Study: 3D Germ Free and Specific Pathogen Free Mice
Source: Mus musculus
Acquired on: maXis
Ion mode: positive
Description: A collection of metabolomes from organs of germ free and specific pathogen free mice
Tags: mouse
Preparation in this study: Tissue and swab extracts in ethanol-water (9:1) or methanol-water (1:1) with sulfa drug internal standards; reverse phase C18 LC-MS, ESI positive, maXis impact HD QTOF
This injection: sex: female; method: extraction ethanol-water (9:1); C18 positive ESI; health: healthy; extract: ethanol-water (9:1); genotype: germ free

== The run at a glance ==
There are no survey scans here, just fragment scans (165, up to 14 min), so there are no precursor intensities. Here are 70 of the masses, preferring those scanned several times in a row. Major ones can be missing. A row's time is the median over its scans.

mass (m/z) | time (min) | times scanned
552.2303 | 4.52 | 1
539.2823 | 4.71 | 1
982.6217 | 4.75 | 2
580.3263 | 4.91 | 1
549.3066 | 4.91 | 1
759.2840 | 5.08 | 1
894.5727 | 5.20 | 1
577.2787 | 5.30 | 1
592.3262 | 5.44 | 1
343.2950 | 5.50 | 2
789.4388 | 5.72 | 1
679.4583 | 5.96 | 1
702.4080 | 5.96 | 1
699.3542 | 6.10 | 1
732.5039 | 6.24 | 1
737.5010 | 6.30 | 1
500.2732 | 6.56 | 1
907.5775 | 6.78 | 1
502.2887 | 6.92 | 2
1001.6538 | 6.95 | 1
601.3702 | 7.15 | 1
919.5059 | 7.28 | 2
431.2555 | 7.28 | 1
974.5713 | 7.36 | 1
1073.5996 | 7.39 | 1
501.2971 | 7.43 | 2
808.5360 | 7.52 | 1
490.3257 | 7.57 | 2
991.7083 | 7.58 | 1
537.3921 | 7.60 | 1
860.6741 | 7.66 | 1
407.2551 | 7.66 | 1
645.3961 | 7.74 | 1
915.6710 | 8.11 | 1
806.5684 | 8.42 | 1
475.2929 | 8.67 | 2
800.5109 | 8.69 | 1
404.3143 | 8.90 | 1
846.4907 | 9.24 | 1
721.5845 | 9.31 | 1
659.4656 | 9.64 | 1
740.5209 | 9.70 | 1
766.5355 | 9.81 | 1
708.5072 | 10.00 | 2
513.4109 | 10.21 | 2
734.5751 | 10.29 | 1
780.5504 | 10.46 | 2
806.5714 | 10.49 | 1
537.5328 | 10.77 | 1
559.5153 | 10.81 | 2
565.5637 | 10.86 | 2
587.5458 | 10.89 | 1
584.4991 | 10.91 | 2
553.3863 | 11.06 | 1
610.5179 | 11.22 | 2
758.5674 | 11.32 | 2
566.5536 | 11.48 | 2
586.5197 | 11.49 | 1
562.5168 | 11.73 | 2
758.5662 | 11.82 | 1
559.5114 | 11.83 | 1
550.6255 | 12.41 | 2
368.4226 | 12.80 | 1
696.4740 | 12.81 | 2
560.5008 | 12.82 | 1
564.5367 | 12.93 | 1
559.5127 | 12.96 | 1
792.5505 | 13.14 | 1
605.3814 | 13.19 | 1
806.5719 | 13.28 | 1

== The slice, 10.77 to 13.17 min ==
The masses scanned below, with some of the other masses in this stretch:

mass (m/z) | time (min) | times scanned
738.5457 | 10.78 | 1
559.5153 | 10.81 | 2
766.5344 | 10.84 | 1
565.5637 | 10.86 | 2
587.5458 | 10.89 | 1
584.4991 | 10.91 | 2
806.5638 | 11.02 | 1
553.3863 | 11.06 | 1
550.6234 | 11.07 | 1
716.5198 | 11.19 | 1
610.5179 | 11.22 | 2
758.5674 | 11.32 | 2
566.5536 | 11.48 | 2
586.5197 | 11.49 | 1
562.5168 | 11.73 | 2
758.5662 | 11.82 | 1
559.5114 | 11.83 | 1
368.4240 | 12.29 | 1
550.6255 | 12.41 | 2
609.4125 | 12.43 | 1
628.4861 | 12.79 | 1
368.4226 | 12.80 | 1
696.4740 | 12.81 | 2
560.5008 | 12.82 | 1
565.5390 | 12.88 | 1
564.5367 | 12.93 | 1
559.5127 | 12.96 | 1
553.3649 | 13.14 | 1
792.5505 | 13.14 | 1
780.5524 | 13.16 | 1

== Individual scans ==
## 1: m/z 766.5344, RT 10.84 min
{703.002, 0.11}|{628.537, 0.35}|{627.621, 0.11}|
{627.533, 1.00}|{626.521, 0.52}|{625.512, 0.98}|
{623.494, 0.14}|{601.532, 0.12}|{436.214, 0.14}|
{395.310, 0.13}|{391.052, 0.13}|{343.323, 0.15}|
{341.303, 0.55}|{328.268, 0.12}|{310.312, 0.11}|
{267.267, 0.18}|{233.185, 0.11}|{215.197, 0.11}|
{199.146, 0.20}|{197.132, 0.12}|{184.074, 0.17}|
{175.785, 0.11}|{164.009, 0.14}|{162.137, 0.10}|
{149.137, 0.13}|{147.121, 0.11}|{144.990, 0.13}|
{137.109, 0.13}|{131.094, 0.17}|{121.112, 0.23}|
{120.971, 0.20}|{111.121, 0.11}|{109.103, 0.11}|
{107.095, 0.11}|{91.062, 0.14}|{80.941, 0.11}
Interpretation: Tentative composition C43H77NO8P+. Estimated probability 0.81. Likely class: Glycerophospholipids.

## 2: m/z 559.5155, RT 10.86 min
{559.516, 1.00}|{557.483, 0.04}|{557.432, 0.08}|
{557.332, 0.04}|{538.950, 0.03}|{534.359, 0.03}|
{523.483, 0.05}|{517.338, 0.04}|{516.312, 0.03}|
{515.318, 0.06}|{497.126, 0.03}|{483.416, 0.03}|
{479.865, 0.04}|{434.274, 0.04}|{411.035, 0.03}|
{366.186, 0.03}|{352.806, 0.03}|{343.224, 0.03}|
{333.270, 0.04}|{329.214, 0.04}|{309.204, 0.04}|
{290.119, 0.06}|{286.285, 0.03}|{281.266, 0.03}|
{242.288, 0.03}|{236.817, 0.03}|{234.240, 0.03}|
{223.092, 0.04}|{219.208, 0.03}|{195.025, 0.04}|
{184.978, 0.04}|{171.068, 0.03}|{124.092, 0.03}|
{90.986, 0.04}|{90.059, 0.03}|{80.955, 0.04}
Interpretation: Tentative composition C34H68N2NaO2+. This ion alone may not settle the call.

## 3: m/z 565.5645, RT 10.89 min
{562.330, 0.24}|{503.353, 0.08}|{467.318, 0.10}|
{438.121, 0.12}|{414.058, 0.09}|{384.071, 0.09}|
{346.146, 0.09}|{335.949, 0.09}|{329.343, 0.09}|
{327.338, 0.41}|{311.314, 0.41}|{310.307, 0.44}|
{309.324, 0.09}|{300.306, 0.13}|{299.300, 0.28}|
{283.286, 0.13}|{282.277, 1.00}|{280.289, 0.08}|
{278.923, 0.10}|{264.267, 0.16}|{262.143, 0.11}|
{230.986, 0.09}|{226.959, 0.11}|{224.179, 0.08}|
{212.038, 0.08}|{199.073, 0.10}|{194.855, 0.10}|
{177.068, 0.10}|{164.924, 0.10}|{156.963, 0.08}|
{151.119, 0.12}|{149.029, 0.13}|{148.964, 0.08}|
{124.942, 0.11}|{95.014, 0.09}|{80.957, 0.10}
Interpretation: Tentative composition C36H73N2O2+.

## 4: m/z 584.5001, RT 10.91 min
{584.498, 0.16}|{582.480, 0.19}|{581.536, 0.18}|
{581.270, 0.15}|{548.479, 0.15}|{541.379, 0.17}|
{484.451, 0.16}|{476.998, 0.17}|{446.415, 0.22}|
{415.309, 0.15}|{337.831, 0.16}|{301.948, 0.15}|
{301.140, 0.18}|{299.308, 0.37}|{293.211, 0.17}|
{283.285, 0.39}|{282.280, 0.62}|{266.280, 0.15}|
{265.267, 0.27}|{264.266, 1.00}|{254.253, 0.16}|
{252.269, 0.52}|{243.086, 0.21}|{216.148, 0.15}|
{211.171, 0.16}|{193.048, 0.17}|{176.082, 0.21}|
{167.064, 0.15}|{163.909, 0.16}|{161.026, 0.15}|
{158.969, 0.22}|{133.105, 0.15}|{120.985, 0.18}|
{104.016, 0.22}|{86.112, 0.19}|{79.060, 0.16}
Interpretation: Neutral losses: 2 H2O to 548.479. No formula scored well. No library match.

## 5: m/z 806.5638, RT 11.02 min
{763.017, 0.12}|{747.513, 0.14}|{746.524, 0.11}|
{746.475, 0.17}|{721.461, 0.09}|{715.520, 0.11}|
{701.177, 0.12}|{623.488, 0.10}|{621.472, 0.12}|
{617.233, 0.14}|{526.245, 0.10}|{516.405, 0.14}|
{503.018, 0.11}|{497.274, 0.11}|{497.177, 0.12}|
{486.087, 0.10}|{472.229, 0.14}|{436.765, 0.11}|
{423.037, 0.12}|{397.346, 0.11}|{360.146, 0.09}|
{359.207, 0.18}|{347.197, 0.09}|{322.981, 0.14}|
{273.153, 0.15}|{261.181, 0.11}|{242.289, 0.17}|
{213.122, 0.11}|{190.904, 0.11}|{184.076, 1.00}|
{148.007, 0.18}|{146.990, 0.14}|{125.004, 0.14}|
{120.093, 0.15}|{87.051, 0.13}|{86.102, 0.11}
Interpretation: Ion formula C46H81NO8P+; adduct and structure open. This scan alone may not settle the call.

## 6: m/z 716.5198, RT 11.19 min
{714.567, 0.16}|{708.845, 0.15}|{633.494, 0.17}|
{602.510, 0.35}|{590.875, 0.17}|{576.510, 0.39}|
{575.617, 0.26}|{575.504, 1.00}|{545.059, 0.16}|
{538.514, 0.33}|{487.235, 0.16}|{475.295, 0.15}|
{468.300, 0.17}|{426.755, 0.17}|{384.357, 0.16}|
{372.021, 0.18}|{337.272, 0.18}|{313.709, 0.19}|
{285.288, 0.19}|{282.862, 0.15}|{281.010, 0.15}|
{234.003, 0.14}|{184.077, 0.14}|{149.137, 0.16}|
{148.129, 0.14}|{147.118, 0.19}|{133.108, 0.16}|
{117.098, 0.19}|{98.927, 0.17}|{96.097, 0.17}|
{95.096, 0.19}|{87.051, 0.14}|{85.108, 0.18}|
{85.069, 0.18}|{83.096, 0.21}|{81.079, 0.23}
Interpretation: Neutral losses: C2H8NO4P to 575.504. Tentative composition C39H75NO8P+.

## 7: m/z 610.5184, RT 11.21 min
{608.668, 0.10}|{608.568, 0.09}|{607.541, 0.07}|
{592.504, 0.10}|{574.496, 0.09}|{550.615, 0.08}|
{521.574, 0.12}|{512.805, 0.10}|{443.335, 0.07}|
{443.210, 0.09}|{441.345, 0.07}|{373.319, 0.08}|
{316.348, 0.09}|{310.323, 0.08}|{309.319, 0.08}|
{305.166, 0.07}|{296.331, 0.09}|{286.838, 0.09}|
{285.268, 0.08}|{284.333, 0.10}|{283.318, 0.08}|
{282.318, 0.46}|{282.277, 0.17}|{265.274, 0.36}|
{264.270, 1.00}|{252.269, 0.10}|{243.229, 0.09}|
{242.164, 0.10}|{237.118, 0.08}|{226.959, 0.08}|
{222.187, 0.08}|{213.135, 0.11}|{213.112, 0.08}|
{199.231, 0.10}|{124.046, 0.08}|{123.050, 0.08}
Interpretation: Probably Cer 40:7;O2, C40H67NO3, as [M+H]+. Estimated probability 0.75.

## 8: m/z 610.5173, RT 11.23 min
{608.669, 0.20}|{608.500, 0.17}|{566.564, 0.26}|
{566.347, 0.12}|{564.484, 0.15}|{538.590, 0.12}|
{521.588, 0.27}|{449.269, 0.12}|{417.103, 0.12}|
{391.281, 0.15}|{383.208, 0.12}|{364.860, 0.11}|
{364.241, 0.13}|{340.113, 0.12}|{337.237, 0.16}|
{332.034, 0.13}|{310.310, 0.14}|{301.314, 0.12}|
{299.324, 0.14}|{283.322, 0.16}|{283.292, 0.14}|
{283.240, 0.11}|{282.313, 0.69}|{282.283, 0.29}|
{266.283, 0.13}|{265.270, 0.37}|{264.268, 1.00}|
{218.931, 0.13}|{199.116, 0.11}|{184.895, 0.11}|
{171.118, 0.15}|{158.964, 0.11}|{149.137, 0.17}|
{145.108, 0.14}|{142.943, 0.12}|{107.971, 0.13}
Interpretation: Tentative composition C40H68NO3+. Some main peaks are unassigned, so the spectrum may be mixed.

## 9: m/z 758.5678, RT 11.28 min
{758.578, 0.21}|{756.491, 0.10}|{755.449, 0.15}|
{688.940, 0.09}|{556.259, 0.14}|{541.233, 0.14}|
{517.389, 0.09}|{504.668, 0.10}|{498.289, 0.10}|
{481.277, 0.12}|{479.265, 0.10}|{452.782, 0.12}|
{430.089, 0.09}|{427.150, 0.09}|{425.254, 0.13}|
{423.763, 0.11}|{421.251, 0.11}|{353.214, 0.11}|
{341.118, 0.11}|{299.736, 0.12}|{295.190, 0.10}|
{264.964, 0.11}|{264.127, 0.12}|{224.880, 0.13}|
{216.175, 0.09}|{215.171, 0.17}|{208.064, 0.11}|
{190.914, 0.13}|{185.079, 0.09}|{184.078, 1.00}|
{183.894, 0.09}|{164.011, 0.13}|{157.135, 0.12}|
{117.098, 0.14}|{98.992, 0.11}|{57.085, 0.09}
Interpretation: Ion formula C42H81NO8P+; adduct and structure open. Some main peaks are unassigned, so the spectrum may be mixed.

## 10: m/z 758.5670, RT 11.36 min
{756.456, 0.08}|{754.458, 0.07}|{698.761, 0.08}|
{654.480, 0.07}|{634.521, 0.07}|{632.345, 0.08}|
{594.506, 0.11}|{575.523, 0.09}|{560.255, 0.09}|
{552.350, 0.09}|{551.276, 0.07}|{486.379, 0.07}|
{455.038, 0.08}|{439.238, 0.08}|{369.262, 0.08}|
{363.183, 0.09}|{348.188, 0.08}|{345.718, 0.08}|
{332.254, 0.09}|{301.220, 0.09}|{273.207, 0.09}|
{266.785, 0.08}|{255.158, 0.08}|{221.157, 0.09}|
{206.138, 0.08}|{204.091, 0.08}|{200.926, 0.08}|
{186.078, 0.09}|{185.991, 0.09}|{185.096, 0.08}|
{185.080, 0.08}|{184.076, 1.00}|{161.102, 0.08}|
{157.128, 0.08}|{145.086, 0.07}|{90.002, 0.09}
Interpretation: Ion C42H81NO8P+, likely [M+H]+ of C42H80NO8P; structure open. Estimated probability 1.00. Likely class: Glycerophospholipids.

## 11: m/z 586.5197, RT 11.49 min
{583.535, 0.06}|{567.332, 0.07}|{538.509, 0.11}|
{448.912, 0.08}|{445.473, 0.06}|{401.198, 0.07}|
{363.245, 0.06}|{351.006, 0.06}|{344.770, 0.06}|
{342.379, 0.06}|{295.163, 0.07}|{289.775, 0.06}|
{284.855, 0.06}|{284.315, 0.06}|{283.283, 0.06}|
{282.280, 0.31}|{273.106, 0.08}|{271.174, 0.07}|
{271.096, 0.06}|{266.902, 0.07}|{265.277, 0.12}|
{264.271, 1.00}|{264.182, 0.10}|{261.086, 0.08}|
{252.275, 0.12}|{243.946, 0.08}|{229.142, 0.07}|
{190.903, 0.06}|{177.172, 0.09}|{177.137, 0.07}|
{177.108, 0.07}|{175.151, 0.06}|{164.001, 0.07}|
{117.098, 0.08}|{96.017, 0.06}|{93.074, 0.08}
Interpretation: Tentative composition C38H68NO3+.

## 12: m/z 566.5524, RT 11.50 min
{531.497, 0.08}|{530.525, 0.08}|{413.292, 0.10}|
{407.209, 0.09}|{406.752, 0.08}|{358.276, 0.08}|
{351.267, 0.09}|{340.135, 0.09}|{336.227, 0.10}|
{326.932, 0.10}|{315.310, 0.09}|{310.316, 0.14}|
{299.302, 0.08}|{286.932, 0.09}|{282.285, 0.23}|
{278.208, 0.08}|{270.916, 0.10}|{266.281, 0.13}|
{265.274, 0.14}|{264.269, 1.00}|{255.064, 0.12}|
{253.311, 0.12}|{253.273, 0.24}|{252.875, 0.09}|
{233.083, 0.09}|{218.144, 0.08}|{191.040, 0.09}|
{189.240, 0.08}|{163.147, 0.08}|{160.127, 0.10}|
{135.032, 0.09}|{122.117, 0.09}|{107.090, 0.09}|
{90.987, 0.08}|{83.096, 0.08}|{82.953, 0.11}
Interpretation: A weak lead: Cer 36:1;O2, C36H71NO3, [M+H]+. Some main peaks are unassigned, so the spectrum may be mixed.

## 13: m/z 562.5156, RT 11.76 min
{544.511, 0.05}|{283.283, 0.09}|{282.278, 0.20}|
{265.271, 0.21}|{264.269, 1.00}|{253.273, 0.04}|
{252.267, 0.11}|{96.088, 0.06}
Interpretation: Fragments are those of a ceramide. Mass fits Cer 18:1;O2/18:2, C36H67NO3, as [M+H]+.

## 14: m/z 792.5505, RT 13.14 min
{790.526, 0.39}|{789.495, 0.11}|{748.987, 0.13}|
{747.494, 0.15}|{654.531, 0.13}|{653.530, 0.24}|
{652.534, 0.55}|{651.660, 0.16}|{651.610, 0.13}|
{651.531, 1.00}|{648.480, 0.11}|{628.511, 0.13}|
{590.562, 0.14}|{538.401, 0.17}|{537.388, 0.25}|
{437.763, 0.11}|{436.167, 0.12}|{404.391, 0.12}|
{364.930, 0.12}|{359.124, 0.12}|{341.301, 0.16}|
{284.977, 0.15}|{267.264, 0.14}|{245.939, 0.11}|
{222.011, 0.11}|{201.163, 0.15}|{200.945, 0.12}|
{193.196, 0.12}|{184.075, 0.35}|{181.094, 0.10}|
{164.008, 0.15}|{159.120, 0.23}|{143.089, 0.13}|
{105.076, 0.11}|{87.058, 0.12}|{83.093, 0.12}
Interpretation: Neutral losses: C2H7N to 747.494, C2H8NO4P to 651.531. Tentative composition C45H79NO8P+.

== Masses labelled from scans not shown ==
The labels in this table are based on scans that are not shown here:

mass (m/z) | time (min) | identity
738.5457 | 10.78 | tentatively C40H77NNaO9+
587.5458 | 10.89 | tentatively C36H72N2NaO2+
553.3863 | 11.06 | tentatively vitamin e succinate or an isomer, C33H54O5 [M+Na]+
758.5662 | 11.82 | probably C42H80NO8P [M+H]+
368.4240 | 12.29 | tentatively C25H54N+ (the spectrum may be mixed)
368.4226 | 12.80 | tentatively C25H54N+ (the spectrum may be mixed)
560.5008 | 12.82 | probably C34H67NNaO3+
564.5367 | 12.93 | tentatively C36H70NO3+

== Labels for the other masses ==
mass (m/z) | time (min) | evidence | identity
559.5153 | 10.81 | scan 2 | tentatively C34H68N2NaO2+
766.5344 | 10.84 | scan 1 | tentatively C43H77NO8P+
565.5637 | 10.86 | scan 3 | tentatively C36H73N2O2+
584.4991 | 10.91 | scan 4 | unknown
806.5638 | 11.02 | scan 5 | probably C46H81NO8P+
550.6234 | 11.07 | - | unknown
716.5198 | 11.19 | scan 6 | tentatively C39H75NO8P+
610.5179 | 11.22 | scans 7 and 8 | likely Cer 40:7;O2, C40H67NO3 [M+H]+
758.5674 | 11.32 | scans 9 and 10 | probably C42H80NO8P [M+H]+
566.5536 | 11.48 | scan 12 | tentatively Cer 36:1;O2, C36H71NO3 [M+H]+ (the spectrum may be mixed)
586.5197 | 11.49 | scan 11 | tentatively C38H68NO3+
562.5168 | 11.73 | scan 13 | Cer 18:1;O2/18:2, C36H67NO3 [M+H]+
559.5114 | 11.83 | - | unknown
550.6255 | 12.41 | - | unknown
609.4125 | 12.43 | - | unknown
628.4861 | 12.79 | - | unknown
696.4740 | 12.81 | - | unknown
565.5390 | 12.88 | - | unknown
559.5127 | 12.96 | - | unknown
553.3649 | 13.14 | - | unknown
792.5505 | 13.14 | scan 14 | tentatively C45H79NO8P+
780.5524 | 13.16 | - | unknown